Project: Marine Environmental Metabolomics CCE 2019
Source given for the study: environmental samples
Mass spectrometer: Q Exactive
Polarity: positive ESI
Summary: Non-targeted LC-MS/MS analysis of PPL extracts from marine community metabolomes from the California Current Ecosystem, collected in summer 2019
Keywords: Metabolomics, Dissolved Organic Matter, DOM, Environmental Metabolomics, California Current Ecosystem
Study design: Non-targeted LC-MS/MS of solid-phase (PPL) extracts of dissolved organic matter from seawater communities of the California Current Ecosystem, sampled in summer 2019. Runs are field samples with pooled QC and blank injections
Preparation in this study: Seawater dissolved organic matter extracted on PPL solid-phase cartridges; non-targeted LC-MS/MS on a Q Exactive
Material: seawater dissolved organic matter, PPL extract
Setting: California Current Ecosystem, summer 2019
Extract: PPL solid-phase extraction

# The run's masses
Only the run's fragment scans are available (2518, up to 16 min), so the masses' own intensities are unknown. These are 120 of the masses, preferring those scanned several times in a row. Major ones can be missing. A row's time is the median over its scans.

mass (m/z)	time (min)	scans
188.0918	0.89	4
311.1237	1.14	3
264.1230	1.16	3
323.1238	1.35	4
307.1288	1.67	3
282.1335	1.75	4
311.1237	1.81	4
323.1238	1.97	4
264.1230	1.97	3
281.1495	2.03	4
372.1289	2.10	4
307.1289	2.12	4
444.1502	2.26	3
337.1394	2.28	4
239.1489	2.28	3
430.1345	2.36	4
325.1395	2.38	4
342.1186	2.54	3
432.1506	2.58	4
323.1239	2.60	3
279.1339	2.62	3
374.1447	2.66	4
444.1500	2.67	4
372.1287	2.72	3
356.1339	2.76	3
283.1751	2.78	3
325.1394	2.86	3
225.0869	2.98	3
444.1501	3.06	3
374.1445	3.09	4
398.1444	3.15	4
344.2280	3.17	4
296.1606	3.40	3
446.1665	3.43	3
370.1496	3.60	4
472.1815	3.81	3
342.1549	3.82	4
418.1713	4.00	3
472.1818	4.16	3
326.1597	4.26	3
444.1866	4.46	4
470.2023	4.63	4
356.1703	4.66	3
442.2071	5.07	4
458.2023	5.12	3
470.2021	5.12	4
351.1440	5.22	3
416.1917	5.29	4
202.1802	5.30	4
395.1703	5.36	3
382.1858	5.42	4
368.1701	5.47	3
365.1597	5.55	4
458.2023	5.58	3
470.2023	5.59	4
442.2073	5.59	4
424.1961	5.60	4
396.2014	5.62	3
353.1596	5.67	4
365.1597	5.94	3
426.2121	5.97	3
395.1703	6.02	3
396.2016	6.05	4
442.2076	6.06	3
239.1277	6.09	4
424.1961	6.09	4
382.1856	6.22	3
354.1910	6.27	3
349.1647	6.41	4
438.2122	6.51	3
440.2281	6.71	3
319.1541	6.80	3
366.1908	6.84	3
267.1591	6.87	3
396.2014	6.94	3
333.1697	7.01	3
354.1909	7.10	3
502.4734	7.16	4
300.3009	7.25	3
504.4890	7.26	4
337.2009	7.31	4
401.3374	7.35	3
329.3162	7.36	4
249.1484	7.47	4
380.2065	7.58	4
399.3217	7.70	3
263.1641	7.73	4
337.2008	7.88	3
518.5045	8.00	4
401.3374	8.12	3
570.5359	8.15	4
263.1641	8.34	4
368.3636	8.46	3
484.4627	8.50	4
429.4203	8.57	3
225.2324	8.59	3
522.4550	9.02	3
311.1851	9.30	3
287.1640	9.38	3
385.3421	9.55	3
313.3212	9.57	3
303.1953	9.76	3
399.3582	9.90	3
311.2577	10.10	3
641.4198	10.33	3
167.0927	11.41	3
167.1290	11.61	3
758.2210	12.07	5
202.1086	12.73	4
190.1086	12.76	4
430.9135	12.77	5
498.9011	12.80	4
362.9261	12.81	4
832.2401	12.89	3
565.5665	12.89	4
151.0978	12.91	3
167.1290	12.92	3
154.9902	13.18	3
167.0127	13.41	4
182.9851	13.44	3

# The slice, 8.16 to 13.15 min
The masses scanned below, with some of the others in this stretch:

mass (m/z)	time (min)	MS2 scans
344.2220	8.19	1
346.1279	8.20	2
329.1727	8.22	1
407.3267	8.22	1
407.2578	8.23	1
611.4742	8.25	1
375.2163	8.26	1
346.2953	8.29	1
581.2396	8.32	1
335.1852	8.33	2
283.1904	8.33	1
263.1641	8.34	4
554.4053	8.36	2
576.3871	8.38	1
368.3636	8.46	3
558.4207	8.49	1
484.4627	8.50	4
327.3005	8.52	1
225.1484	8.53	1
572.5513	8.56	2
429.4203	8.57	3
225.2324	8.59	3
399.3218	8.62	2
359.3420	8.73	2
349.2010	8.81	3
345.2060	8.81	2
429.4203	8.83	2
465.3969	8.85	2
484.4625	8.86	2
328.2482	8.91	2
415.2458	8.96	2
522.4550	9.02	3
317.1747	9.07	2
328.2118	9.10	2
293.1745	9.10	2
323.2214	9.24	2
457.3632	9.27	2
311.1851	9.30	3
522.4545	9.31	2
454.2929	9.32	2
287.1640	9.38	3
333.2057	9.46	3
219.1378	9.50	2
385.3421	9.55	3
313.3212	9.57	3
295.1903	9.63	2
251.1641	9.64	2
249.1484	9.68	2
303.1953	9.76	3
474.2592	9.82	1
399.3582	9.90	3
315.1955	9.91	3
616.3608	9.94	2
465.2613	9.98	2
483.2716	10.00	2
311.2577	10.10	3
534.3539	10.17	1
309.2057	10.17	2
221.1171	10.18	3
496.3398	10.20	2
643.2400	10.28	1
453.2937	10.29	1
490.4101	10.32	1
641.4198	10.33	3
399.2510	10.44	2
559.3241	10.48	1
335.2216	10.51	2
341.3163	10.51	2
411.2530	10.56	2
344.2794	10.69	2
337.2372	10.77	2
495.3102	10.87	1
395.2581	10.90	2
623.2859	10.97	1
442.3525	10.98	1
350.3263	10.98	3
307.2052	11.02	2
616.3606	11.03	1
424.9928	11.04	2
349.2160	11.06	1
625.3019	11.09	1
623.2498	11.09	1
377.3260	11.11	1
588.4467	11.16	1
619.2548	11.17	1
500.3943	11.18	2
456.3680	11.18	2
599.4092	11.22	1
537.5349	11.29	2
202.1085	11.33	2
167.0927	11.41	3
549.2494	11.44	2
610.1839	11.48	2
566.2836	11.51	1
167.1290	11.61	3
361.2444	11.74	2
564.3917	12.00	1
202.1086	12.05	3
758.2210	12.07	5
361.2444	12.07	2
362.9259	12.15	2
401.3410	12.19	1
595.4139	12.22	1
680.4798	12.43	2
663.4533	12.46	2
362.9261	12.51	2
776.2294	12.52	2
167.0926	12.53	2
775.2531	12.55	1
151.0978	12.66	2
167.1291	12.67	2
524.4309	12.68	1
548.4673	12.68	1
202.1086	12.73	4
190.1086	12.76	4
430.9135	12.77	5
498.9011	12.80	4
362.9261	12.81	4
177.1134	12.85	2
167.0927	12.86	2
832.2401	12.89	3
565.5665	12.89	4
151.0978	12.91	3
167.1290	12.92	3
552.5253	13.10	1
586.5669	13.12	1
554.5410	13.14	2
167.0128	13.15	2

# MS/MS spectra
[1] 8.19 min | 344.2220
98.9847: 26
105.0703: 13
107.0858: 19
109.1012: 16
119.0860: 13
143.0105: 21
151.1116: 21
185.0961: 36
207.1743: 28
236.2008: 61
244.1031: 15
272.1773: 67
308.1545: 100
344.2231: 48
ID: Tentative composition C21H30NO3+. This scan alone may not settle the call. Confidence 0.80.
Peak assignments:
  105.0703: C8H9+
  107.0858: C8H11+
  109.1012: C8H13+
  119.0860: C9H11+
  151.1116: C10H15O+
  185.0961: C13H13O+
  207.1743: C14H23O+
  236.2008: C15H26NO+
  272.1773: C18H24O2+•
  344.2231: precursor
Ranked candidates:
  CC1(C)C(=O)C(=NO)CC2(C)C1=CCC1C3CCC(=O)C3(C)CCC12 as [M+H]+, p=0.09
  Docebenone, CC1=C(C)C(=O)C(CCCCC#CCCCC#CCO)=C(C)C1=O as [M+NH4]+, p=0.05
  none of these, p=0.86

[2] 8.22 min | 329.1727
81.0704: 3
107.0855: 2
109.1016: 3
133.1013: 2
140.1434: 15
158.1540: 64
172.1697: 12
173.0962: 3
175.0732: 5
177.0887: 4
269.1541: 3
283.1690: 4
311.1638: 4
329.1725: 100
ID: By mass alone: 172.1697 C10H22NO+, 158.1540 C9H20NO+, 140.1434 C9H18N+, 109.1016 C8H13+.

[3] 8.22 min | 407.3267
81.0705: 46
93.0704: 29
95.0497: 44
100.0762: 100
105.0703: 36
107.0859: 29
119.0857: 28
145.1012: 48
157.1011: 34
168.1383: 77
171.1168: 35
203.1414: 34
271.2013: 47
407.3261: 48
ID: C24H43N2O3+; most likely C24H42N2O3 as [M+H]+. No structure assigned. Confidence 0.77.
Peak assignments:
  81.0705: C6H9+
  93.0704: C7H9+
  95.0497: C6H7O+
  100.0762: C5H10NO+
  105.0703: C8H9+
  107.0859: C8H11+
  119.0857: C9H11+
  157.1011: C12H13+
  168.1383: C10H18NO+
  171.1168: C13H15+
  407.3261: precursor

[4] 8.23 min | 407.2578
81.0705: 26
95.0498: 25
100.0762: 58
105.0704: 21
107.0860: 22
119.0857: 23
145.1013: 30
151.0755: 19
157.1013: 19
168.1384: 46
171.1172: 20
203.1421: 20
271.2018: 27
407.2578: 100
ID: Tentative composition C27H35O3+. Confidence 0.84.
Peak assignments:
  81.0705: C6H9+
  95.0498: C6H7O+
  105.0704: C8H9+
  107.0860: C8H11+
  119.0857: C9H11+
  151.0755: C9H11O2+
  157.1013: C12H13+
  171.1172: C13H15+
  407.2578: precursor

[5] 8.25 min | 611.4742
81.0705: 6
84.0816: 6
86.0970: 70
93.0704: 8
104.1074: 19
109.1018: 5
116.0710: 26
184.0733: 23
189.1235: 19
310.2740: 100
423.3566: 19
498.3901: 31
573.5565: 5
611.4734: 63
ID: C33H63N4O6+; most likely C33H62N4O6 as [M+H]+. No structure assigned. Confidence 0.83.
Peak assignments:
  81.0705: C6H9+
  84.0816: C5H10N+
  86.0970: C5H12N+
  93.0704: C7H9+
  104.1074: C5H14NO+
  109.1018: C8H13+
  116.0710: C5H10NO2+
  189.1235: C8H17N2O3+
  423.3566: C20H47N4O5+
  611.4734: precursor

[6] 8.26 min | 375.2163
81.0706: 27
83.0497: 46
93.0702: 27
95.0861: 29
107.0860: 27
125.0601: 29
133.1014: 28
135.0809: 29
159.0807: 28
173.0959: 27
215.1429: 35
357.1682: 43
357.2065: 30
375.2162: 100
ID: C22H31O5+; most likely C22H30O5 as [M+H]+. No structure assigned. Confidence 0.81.
Peak assignments:
  81.0706: C6H9+
  83.0497: C5H7O+
  93.0702: C7H9+
  95.0861: C7H11+
  107.0860: C8H11+
  125.0601: C7H9O2+
  135.0809: C9H11O+
  159.0807: C11H11O+
  173.0959: C12H13O+
  215.1429: C15H19O+
  357.2065: C22H29O4+
  375.2162: precursor

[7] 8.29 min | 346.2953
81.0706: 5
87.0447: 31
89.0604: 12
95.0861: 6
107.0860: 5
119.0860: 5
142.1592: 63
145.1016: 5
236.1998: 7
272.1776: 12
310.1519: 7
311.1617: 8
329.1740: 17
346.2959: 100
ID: C19H40NO4+; most likely C19H39NO4 as [M+H]+. No structure assigned. Confidence 0.92. Class: Carboxylic acids and derivatives. This scan alone may not settle the call.
Peak assignments:
  81.0706: C6H9+
  87.0447: C4H7O2+
  95.0861: C7H11+
  107.0860: C8H11+
  119.0860: C9H11+
  142.1592: C9H20N+
  346.2959: precursor

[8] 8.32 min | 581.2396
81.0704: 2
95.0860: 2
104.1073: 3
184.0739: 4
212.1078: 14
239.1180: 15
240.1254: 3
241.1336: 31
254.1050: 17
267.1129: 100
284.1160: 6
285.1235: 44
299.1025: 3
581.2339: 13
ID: Tentative composition C33H33N4O6+. Confidence 0.86.
Peak assignments:
  212.1078: C14H14NO+
  239.1180: C15H15N2O+
  241.1336: C15H17N2O+
  254.1050: C15H14N2O2+•
  267.1129: C16H15N2O2+
  285.1235: C16H17N2O3+

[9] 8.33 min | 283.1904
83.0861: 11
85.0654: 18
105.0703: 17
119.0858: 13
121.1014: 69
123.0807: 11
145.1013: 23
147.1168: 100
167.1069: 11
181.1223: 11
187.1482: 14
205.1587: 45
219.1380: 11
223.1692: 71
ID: C16H27O4+; most likely C16H26O4 as [M+H]+. No structure assigned. Confidence 0.90.
Peak assignments:
  83.0861: C6H11+
  85.0654: C5H9O+
  105.0703: C8H9+
  119.0858: C9H11+
  123.0807: C8H11O+
  147.1168: C11H15+
  167.1069: C10H15O2+
  181.1223: C11H17O2+
  187.1482: C14H19+
  205.1587: C14H21O+
  219.1380: C14H19O2+
  223.1692: C14H23O2+

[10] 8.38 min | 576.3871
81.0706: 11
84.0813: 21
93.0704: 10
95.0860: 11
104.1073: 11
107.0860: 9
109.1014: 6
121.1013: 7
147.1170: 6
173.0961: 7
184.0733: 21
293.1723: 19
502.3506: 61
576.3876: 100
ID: By mass alone: 173.0961 C12H13O+, 147.1170 C11H15+, 109.1014 C8H13+, 107.0860 C8H11+, 104.1073 C5H14NO+, 95.0860 C7H11+, 93.0704 C7H9+, 84.0813 C5H10N+, 81.0706 C6H9+.

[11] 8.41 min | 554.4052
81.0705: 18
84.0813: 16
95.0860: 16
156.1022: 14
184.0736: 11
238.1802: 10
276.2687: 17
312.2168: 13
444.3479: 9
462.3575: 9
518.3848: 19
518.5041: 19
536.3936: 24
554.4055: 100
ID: Neutral losses: 2 H2O to 518.3848. By mass alone: 156.1022 C8H14NO2+, 95.0860 C7H11+, 84.0813 C5H10N+, 81.0705 C6H9+.

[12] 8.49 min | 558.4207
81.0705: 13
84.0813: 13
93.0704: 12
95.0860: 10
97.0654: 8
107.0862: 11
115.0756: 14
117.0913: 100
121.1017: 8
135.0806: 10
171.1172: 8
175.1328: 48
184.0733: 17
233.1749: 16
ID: Tentatively PPG (9), CC(O)COC(C)COC(C)COC(C)COC(C)COC(C)COC(C)COC(C)COC(C)CO (C27H56O10, [M+NH4]+). Confidence 0.52. Class: Organooxygen compounds.
Peak assignments:
  81.0705: C6H9+
  93.0704: C7H9+
  95.0860: C7H11+
  97.0654: C6H9O+
  107.0862: C8H11+
  115.0756: C6H11O2+
  117.0913: C6H13O2+
  135.0806: C9H11O+
  171.1172: C13H15+
  175.1328: C9H19O3+
  233.1749: C12H25O4+
Ranked candidates for C27H56O10 [M+NH4]+:
  PPG (9), CC(O)COC(C)COC(C)COC(C)COC(C)COC(C)COC(C)COC(C)COC(C)CO, p=0.52
  none of these, p=0.48

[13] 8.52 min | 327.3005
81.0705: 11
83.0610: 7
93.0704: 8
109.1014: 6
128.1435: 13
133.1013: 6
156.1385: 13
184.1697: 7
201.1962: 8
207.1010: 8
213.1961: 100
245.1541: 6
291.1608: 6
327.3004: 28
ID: C19H39N2O2+; most likely C19H38N2O2 as [M+H]+. No structure assigned. Confidence 0.82.
Peak assignments:
  81.0705: C6H9+
  83.0610: C4H7N2+
  93.0704: C7H9+
  109.1014: C8H13+
  128.1435: C8H18N+
  156.1385: C9H18NO+
  184.1697: C11H22NO+
  201.1962: C11H25N2O+
  213.1961: C12H25N2O+
  327.3004: precursor

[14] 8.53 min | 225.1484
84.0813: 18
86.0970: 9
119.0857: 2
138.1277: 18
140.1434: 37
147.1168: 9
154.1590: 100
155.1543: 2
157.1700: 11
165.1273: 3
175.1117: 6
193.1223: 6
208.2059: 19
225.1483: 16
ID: By mass alone: 147.1168 C11H15+, 86.0970 C5H12N+.

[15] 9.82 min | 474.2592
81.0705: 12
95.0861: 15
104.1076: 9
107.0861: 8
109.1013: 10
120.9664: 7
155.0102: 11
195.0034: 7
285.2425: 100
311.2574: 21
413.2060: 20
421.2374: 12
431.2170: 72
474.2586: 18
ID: Probably LPE 16:1, C21H42NO7P, as [M+Na]+. Confidence 0.75.
Peak assignments:
  81.0705: C6H9+
  95.0861: C7H11+
  104.1076: C5H14NO+
  107.0861: C8H11+
  109.1013: C8H13+
  195.0034: C3H9NaO6P+
  285.2425: C17H33O3+
  311.2574: C17H36NaO3+
  421.2374: C20H38O7P+
  431.2170: C19H37NaO7P+
  474.2586: precursor

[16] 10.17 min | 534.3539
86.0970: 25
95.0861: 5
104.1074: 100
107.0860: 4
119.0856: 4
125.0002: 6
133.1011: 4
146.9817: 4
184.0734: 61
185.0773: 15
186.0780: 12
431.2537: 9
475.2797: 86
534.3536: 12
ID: Tentatively 1-O-(2-methoxyhexadecyl)-glycerol-3-phosphocholine, CCCCCCCCCCCCCCC(COCC(O)COP(=O)([O-])OCC[N+](C)(C)C)OC or a related isomer (C25H54NO7P, [M+Na]+). Confidence 0.50. Class: Glycerophospholipids. This ion alone may not settle the call.
Peak assignments:
  86.0970: C5H12N+
  95.0861: C7H11+
  104.1074: C5H14NO+
  107.0860: C8H11+
  431.2537: C20H41NaO6P+
  475.2797: C22H45NaO7P+
  534.3536: precursor

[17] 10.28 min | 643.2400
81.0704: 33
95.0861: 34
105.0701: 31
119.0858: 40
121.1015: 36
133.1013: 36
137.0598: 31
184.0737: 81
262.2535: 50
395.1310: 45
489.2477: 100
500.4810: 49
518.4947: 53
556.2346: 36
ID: By mass alone: 119.0858 C9H11+, 105.0701 C8H9+, 95.0861 C7H11+, 81.0704 C6H9+.

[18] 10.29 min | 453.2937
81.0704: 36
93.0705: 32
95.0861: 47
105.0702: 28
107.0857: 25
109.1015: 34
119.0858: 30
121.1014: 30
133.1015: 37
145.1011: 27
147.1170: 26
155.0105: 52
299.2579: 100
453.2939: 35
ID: C22H42N2NaO6+; most likely C22H42N2O6 as [M+Na]+. No structure assigned. Confidence 0.92. Class: Carboxylic acids and derivatives. This ion alone may not settle the call.
Peak assignments:
  81.0704: C6H9+
  93.0705: C7H9+
  95.0861: C7H11+
  105.0702: C8H9+
  107.0857: C8H11+
  109.1015: C8H13+
  119.0858: C9H11+
  147.1170: C11H15+
  453.2939: precursor

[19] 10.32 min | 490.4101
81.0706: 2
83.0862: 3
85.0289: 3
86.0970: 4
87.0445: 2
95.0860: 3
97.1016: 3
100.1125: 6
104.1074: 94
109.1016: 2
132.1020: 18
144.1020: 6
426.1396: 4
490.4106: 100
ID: By mass alone: 144.1020 C7H14NO2+, 132.1020 C6H14NO2+, 104.1074 C5H14NO+, 100.1125 C6H14N+. Tentative formulas, best first: C27H56NO6+, score 0.86.

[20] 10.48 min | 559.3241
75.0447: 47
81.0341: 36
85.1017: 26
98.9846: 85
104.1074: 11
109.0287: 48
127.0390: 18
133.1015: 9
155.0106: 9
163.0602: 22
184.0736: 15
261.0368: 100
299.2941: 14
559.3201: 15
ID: A weak lead: LPI O-16:0, C25H51O11P, [M+H]+. Confidence 0.63.
Peak assignments:
  75.0447: C3H7O2+
  81.0341: C5H5O+
  85.1017: C6H13+
  98.9846: H4O4P+
  109.0287: C6H5O2+
  127.0390: C6H7O3+
  155.0106: C3H8O5P+
  163.0602: C6H11O5+
  261.0368: C6H14O9P+
  559.3201: precursor

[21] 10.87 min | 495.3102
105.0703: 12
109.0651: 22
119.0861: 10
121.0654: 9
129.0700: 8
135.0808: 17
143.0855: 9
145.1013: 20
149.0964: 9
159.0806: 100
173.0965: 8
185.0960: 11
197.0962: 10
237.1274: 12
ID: Tentative composition C31H43O5+. Confidence 0.82.
Peak assignments:
  105.0703: C8H9+
  109.0651: C7H9O+
  119.0861: C9H11+
  121.0654: C8H9O+
  129.0700: C10H9+
  135.0808: C9H11O+
  143.0855: C11H11+
  149.0964: C10H13O+
  159.0806: C11H11O+
  173.0965: C12H13O+
  185.0960: C13H13O+
  197.0962: C14H13O+
  237.1274: C17H17O+

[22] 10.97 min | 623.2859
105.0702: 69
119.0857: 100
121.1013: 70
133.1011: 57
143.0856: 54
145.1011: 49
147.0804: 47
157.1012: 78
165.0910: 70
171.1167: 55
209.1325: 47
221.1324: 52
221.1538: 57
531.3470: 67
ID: Tentative composition C36H39N4O6+. This ion alone may not settle the call. Confidence 0.68.
Peak assignments:
  105.0702: C8H9+
  119.0857: C9H11+
  143.0856: C11H11+
  147.0804: C10H11O+
  157.1012: C12H13+
  165.0910: C10H13O2+
  171.1167: C13H15+
  209.1325: C16H17+
  221.1324: C17H17+
  221.1538: C14H21O2+

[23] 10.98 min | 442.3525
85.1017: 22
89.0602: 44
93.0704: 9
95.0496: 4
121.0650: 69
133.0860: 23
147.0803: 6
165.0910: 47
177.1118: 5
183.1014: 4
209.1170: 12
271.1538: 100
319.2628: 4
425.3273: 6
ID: C25H48NO5+; most likely C25H44O5 as [M+NH4]+. No structure assigned. Confidence 0.88.
Peak assignments:
  85.1017: C6H13+
  93.0704: C7H9+
  95.0496: C6H7O+
  121.0650: C8H9O+
  147.0803: C10H11O+
  165.0910: C10H13O2+
  183.1014: C10H15O3+
  209.1170: C12H17O3+
  425.3273: C25H45O5+

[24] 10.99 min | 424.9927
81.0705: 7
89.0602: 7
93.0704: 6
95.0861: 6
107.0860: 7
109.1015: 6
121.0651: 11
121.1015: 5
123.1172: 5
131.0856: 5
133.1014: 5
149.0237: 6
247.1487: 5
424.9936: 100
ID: By mass alone: 131.0856 C10H11+, 123.1172 C9H15+, 121.0651 C8H9O+, 109.1015 C8H13+, 107.0860 C8H11+, 95.0861 C7H11+, 93.0704 C7H9+, 89.0602 C4H9O2+, 81.0705 C6H9+.

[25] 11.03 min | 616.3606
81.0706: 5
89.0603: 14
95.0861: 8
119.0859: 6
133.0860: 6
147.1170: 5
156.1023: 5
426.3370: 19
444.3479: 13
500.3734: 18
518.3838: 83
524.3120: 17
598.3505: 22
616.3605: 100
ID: Tentative formulas, best first: C31H55NO9P+, score 0.89. The first would be C31H54NO9P as [M+H]+. If C31H55NO9P+: assigned ions: 598.3505 C31H53NO8P+, 444.3479 C28H46NO3+, 426.3370 C28H44NO2+, 156.1023 C8H14NO2+, 147.1170 C11H15+, 119.0859 C9H11+, 95.0861 C7H11+, 81.0706 C6H9+.

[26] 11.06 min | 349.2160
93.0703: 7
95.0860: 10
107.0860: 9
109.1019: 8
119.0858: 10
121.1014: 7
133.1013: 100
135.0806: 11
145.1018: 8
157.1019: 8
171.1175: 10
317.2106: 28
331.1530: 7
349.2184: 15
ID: Tentative composition C24H29O2+. This ion alone may not settle the call. Confidence 0.87.
Peak assignments:
  93.0703: C7H9+
  95.0860: C7H11+
  107.0860: C8H11+
  109.1019: C8H13+
  119.0858: C9H11+
  135.0806: C9H11O+
  157.1019: C12H13+
  171.1175: C13H15+
  349.2184: precursor

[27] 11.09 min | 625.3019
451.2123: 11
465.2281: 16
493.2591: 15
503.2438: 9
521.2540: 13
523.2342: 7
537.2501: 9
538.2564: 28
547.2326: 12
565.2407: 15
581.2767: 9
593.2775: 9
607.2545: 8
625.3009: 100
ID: C36H41N4O6+; most likely C36H40N4O6 as [M+H]+. No structure assigned. Confidence 0.79. Class: Tetrapyrroles and derivatives. This scan alone may not settle the call.
Peak assignments:
  451.2123: C27H31O6+
  465.2281: C28H33O6+
  493.2591: C30H37O6+
  503.2438: C31H35O6+
  521.2540: C29H35N3O6+•
  523.2342: C31H31N4O4+
  537.2501: C32H33N4O4+
  581.2767: C34H37N4O5+
  593.2775: C35H37N4O5+
  625.3009: precursor
Ranked candidates for C36H40N4O6 [M+H]+:
  C=Cc1c(C)c2cc3nc(c(CC(=O)OC)c4nc(cc5[nH]c(cc1[nH]2)c(C)c5CC)C(C)=C4C(=O)O)C(CCC(=O)OC)C3C, p=0.16
  none of these, p=0.84

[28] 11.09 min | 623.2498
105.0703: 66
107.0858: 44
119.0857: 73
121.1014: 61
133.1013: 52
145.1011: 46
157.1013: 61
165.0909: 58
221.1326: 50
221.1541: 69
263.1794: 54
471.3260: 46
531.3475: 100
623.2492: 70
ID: Tentative composition C35H35N4O7+. This ion alone may not settle the call. Confidence 0.64.
Peak assignments:
  105.0703: C8H9+
  107.0858: C8H11+
  119.0857: C9H11+
  157.1013: C12H13+
  165.0909: C10H13O2+
  221.1326: C17H17+
  221.1541: C14H21O2+
  263.1794: C20H23+
  623.2492: precursor

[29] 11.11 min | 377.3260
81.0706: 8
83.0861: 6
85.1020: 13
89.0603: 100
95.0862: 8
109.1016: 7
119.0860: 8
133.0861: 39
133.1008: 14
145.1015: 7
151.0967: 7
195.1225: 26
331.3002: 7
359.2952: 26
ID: Tentatively 2-[2-[2-(2-tridecoxyethoxy)ethoxy]ethoxy]ethanol, CCCCCCCCCCCCCOCCOCCOCCOCCO or a related isomer (C21H44O5, [M+H]+). Confidence 0.59. Class: Organooxygen compounds.
Peak assignments:
  81.0706: C6H9+
  83.0861: C6H11+
  85.1020: C6H13+
  95.0862: C7H11+
  109.1016: C8H13+
  119.0860: C9H11+
  151.0967: C6H15O4+
  195.1225: C8H19O5+

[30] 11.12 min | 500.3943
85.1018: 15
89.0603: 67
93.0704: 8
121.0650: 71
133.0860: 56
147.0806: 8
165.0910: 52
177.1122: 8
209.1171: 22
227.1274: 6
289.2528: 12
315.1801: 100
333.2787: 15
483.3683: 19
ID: The ion is C28H54NO6+. Confidence 0.96. Class: Benzene and substituted derivatives.
Peak assignments:
  85.1018: C6H13+
  93.0704: C7H9+
  121.0650: C8H9O+
  147.0806: C10H11O+
  165.0910: C10H13O2+
  209.1171: C12H17O3+
  483.3683: C28H51O6+

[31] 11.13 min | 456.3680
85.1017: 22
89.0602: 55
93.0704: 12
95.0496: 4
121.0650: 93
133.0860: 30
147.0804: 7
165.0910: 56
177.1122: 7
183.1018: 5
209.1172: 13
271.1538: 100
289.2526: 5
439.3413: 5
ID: C26H50NO5+; most likely C26H46O5 as [M+NH4]+. No structure assigned. Confidence 0.98.
Peak assignments:
  85.1017: C6H13+
  93.0704: C7H9+
  121.0650: C8H9O+
  147.0804: C10H11O+
  165.0910: C10H13O2+
  183.1018: C10H15O3+
  209.1172: C12H17O3+

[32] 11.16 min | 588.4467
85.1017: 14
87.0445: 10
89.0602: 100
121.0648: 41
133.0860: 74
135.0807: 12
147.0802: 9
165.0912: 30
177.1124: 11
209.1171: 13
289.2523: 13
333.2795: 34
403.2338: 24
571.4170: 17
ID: Tentatively CCCCCCCCCCCCc1ccc(OCCOCCOCCOCCOCCOCCOCCO)cc1 or a related isomer (C32H58O8, [M+NH4]+). Confidence 0.51.
Peak assignments:
  85.1017: C6H13+
  87.0445: C4H7O2+
  121.0648: C8H9O+
  135.0807: C9H11O+
  147.0802: C10H11O+
  165.0912: C10H13O2+
  209.1171: C12H17O3+
  403.2338: C20H35O8+
Ranked candidates for C32H58O8 [M+NH4]+:
  CCCCCCCCCCCCc1ccc(OCCOCCOCCOCCOCCOCCOCCO)cc1, p=0.09
  CCCCCCCCCCC(C)c1ccc(OCCOCCOCCOCCOCCOCCOCCO)cc1 (in silico), p=0.03
  none of these, p=0.88

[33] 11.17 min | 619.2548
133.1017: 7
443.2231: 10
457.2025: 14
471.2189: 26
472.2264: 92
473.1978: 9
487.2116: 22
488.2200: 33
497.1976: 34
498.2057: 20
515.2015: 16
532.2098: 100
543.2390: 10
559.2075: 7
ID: C36H35N4O6+; most likely C36H34N4O6 as [M+H]+. No structure assigned. This scan alone may not settle the call. Confidence 0.86.
Peak assignments:
  488.2200: C28H30N3O5+

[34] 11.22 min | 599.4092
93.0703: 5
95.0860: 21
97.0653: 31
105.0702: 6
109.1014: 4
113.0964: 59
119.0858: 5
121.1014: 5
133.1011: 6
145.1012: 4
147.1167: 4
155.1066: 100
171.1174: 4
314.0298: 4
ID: Tentative composition C40H55O4+. Confidence 0.67.
Peak assignments:
  93.0703: C7H9+
  95.0860: C7H11+
  97.0653: C6H9O+
  105.0702: C8H9+
  109.1014: C8H13+
  113.0964: C7H13O+
  119.0858: C9H11+
  147.1167: C11H15+
  155.1066: C9H15O2+
  171.1174: C13H15+

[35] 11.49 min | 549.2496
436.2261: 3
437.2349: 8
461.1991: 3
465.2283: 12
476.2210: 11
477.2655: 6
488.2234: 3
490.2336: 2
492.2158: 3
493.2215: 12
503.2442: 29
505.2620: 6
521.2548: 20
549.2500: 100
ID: C33H33N4O4+; most likely C33H32N4O4 as [M+H]+. No structure assigned. Confidence 0.84. Class: Tetrapyrroles and derivatives. This scan alone may not settle the call.
Peak assignments:
  436.2261: C28H28N4O+•
  437.2349: C28H29N4O+
  461.1991: C29H25N4O2+
  476.2210: C30H28N4O2+•
  477.2655: C31H33N4O+
  503.2442: C32H31N4O2+
  505.2620: C32H33N4O2+
  521.2548: C32H33N4O3+
  549.2500: precursor
Ranked candidates for C33H32N4O4 [M+H]+:
  C=Cc1c(C)c2cc3nc4c5c6nc(cc7[nH]c(cc1[nH]2)c(C)c7CC)C(C)=C6C(=O)OC5(O)C(=O)CCC4C3C, p=0.29
  C=CC1=C(C)c2cc3[nH]c(c4c5[nH]c(cc6nc(cc1n2)C(C)=C6CC)c(C)c5C(=O)OC4=O)C(CCC=O)C3C (in silico), p=0.03
  none of these, p=0.68

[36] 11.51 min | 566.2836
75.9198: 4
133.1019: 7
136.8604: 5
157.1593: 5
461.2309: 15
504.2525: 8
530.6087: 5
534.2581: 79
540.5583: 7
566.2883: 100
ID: Tentative composition C29H41N3NaO7+. Confidence 0.55.
Peak assignments:
  157.1593: C10H21O+
  534.2581: C28H37N3NaO6+
  566.2883: precursor

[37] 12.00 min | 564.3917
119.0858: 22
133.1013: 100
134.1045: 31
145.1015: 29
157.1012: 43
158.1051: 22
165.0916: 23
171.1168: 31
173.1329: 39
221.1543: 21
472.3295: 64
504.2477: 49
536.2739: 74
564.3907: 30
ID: Tentative composition C40H51O2+. The selected precursor is its M+1 isotope peak. Confidence 0.77.

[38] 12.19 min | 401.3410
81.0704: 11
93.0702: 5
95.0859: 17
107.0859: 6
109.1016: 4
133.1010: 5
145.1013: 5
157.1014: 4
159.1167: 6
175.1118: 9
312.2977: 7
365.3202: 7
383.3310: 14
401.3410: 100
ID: Likely 7-Oxocholesterol, CC(C)CCCC(C)C1CCC2C3C(=O)C=C4CC(O)CCC4(C)C3CCC12C or a close isomer (C27H44O2, [M+H]+). Confidence 0.74. Class: Steroids and steroid derivatives.
Peak assignments:
  81.0704: C6H9+
  93.0702: C7H9+
  95.0859: C7H11+
  107.0859: C8H11+
  109.1016: C8H13+
  157.1014: C12H13+
  159.1167: C12H15+
  175.1118: C12H15O+
  383.3310: C27H43O+
  401.3410: precursor
Ranked candidates for C27H44O2 [M+H]+:
  7-Oxocholesterol, CC(C)CCCC(C)C1CCC2C3C(=O)C=C4CC(O)CCC4(C)C3CCC12C, p=0.44
  CC(C)CCCC(C)C1CCC2C3C(=O)C4OC45CCCCC5(C)C3CCC12C, p=0.06
  7-Dehydrocholesterol 5,6-oxide, CC(C)CCCC(C)C1CCC2C3=CC4OC45CC(O)CCC5(C)C3CCC21C, p=0.04
  none of these, p=0.46

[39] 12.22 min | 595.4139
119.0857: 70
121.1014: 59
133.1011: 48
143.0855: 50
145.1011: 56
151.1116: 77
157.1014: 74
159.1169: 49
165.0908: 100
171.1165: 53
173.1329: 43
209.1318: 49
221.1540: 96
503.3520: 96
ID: By mass alone: 173.1329 C13H17+, 159.1169 C12H15+, 157.1014 C12H13+, 143.0855 C11H11+, 119.0857 C9H11+.

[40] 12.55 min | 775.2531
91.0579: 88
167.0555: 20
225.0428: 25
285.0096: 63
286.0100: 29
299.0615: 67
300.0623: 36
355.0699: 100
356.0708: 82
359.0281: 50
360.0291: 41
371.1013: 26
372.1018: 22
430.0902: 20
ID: Likely siloxane background ion. Confidence 0.95.

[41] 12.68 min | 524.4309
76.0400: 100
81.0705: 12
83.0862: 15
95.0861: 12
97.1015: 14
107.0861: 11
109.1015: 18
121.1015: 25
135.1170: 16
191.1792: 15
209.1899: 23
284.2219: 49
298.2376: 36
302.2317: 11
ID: Tentatively CCCCC=CCCCCCCCC(=O)OC(CCCCCCC)CCCCCCC(=O)NCC(=O)O or a related isomer (C31H57NO5, [M+H]+). Confidence 0.51. Class: Carboxylic acids and derivatives.
Peak assignments:
  76.0400: C2H6NO2+
  81.0705: C6H9+
  83.0862: C6H11+
  95.0861: C7H11+
  97.1015: C7H13+
  107.0861: C8H11+
  109.1015: C8H13+
  135.1170: C10H15+
  191.1792: C14H23+
  209.1899: C14H25O+
Ranked candidates for C31H57NO5 [M+H]+:
  CCCCC=CCCCCCCCC(=O)OC(CCCCCCC)CCCCCCC(=O)NCC(=O)O, p=0.13
  CCCCCC=CCCCCCCCC(=O)OC(CCCCCC)CCCCCCC(=O)NCC(=O)O, p=0.05
  none of these, p=0.82

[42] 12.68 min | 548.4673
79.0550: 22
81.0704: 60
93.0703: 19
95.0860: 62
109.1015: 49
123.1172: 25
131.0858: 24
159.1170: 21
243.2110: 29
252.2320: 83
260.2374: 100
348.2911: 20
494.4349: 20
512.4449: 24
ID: A weak lead: Cer 34:4;O3, C34H61NO4, [M+H]+. Confidence 0.82.
Peak assignments:
  79.0550: C6H7+
  81.0704: C6H9+
  93.0703: C7H9+
  95.0860: C7H11+
  109.1015: C8H13+
  123.1172: C9H15+
  131.0858: C10H11+
  159.1170: C12H15+
  243.2110: C18H27+
  260.2374: C18H30N+
  348.2911: C22H38NO2+

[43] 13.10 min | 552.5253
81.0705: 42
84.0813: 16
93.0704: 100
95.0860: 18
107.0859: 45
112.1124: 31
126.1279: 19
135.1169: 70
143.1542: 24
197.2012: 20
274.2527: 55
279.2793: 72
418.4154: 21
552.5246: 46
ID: By mass alone: 143.1542 C8H19N2+, 135.1169 C10H15+, 126.1279 C8H16N+, 112.1124 C7H14N+, 107.0859 C8H11+, 95.0860 C7H11+, 93.0704 C7H9+, 84.0813 C5H10N+, 81.0705 C6H9+.

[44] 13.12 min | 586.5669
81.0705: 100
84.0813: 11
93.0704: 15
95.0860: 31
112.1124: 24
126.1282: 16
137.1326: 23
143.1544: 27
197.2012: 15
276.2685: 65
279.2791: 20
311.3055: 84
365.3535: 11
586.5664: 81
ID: By mass alone: 143.1544 C8H19N2+, 137.1326 C10H17+, 126.1282 C8H16N+, 112.1124 C7H14N+, 95.0860 C7H11+, 93.0704 C7H9+, 84.0813 C5H10N+, 81.0705 C6H9+.

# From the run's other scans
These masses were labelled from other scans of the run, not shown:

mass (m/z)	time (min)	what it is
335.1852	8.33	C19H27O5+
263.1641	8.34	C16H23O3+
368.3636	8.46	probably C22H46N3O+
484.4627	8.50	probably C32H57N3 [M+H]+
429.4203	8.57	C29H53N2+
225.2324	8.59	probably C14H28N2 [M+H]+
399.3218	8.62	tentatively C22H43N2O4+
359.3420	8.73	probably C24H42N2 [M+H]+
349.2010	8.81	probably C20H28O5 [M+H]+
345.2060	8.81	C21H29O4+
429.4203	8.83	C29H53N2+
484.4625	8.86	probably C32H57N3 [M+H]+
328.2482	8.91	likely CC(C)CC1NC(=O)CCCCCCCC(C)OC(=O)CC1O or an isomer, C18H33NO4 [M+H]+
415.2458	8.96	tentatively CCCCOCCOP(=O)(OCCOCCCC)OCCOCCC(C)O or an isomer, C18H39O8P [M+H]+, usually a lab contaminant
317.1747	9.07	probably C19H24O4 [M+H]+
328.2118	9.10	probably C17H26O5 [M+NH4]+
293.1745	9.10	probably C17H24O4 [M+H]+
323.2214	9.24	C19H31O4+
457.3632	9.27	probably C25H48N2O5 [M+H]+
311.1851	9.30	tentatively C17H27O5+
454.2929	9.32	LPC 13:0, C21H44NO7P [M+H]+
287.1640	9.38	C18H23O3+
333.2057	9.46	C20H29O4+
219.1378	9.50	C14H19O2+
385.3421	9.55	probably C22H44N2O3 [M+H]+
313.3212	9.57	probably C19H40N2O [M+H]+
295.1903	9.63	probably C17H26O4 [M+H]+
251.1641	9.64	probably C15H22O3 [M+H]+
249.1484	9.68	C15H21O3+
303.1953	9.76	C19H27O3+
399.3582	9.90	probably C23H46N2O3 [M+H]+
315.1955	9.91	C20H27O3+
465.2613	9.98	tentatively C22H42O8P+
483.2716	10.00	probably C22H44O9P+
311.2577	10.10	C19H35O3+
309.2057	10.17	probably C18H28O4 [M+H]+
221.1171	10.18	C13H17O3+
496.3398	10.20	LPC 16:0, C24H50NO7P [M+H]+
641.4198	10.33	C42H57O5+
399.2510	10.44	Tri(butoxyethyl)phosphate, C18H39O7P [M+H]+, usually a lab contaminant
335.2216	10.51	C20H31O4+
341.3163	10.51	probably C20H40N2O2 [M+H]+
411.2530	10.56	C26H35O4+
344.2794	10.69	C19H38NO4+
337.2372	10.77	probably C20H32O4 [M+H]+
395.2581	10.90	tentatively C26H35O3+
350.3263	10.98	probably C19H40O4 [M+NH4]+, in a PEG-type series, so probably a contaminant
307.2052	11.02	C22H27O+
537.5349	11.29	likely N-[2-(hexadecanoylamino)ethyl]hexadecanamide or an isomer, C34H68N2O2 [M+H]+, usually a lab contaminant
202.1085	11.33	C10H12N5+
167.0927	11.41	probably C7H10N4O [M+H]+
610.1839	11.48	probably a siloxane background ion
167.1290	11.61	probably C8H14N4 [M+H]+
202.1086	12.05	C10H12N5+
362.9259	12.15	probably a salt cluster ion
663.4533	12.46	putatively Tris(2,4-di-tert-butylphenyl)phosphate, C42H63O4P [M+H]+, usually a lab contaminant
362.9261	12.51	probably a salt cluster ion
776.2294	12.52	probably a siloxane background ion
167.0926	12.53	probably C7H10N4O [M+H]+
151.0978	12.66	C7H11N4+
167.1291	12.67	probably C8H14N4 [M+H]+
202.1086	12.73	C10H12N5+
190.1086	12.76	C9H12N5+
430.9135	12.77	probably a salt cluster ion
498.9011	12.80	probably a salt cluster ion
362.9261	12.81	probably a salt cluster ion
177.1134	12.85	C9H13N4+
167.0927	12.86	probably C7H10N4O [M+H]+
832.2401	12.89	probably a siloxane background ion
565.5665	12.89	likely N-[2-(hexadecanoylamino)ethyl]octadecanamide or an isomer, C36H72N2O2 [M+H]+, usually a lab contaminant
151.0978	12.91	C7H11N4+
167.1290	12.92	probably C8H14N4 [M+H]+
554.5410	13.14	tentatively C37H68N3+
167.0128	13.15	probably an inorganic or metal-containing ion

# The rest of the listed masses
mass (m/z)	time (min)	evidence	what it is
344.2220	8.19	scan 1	tentatively C21H30NO3+
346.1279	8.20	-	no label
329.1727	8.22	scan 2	no label
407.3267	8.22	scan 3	probably C24H42N2O3 [M+H]+
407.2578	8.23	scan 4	tentatively C27H35O3+
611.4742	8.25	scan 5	probably C33H62N4O6 [M+H]+
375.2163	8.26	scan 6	probably C22H30O5 [M+H]+
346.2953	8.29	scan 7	probably C19H39NO4 [M+H]+
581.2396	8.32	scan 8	tentatively C33H33N4O6+
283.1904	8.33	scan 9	probably C16H26O4 [M+H]+
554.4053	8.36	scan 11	no label
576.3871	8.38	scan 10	no label
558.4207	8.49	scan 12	tentatively PPG (9), C27H56O10 [M+NH4]+, usually a lab contaminant
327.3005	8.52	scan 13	probably C19H38N2O2 [M+H]+
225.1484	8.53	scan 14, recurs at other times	no label (perhaps background, or a peak's tail)
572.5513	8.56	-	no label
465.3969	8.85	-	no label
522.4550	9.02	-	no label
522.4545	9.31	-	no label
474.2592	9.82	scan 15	likely LPE 16:1, C21H42NO7P [M+Na]+
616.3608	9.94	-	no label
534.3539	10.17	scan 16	tentatively 1-O-(2-methoxyhexadecyl)-glycerol-3-phosphocholine or an isomer, C25H54NO7P [M+Na]+
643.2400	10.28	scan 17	no label
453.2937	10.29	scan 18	probably C22H42N2O6 [M+Na]+
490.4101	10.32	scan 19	no label
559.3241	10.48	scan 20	tentatively LPI O-16:0, C25H51O11P [M+H]+
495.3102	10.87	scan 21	tentatively C31H43O5+
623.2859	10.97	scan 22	tentatively C36H39N4O6+
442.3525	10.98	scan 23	probably C25H44O5 [M+NH4]+
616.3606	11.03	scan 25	no label
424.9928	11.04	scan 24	no label
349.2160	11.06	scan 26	tentatively C24H29O2+
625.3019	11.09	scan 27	probably C36H40N4O6 [M+H]+
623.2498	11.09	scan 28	tentatively C35H35N4O7+
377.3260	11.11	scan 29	tentatively 2-[2-[2-(2-tridecoxyethoxy)ethoxy]ethoxy]ethanol or an isomer, C21H44O5 [M+H]+, usually a lab contaminant
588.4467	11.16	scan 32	tentatively CCCCCCCCCCCCc1ccc(OCCOCCOCCOCCOCCOCCOCCO)cc1 or an isomer, C32H58O8 [M+NH4]+, usually a lab contaminant
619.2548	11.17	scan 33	probably C36H34N4O6 [M+H]+
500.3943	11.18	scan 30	C28H54NO6+, in a PEG-type series, so probably a contaminant
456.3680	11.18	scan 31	probably C26H46O5 [M+NH4]+, in a PEG-type series, so probably a contaminant
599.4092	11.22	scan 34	tentatively C40H55O4+
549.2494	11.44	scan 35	probably C33H32N4O4 [M+H]+
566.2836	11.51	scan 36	tentatively C29H41N3NaO7+
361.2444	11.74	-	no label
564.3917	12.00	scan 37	perhaps an isotope peak of C40H51O2+
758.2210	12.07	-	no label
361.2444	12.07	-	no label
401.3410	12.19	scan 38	likely 7-Oxocholesterol or an isomer, C27H44O2 [M+H]+
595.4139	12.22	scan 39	no label
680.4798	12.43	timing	probably [M+NH4]+ of the molecule that gives 663.4533 (putatively Tris(2,4-di-tert-butylphenyl)phosphate), usually a lab contaminant
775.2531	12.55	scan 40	probably a siloxane background ion
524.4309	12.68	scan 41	tentatively CCCCC=CCCCCCCCC(=O)OC(CCCCCCC)CCCCCCC(=O)NCC(=O)O or an isomer, C31H57NO5 [M+H]+
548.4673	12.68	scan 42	tentatively Cer 34:4;O3, C34H61NO4 [M+H]+
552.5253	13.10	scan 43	no label
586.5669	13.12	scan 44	no label

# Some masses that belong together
- At 12.46 min, 2 masses probably come from one molecule, putatively Tris(2,4-di-tert-butylphenyl)phosphate (C42H63O4P), usually a lab contaminant: 663.4533 [M+H]+ and 680.4798 [M+NH4]+.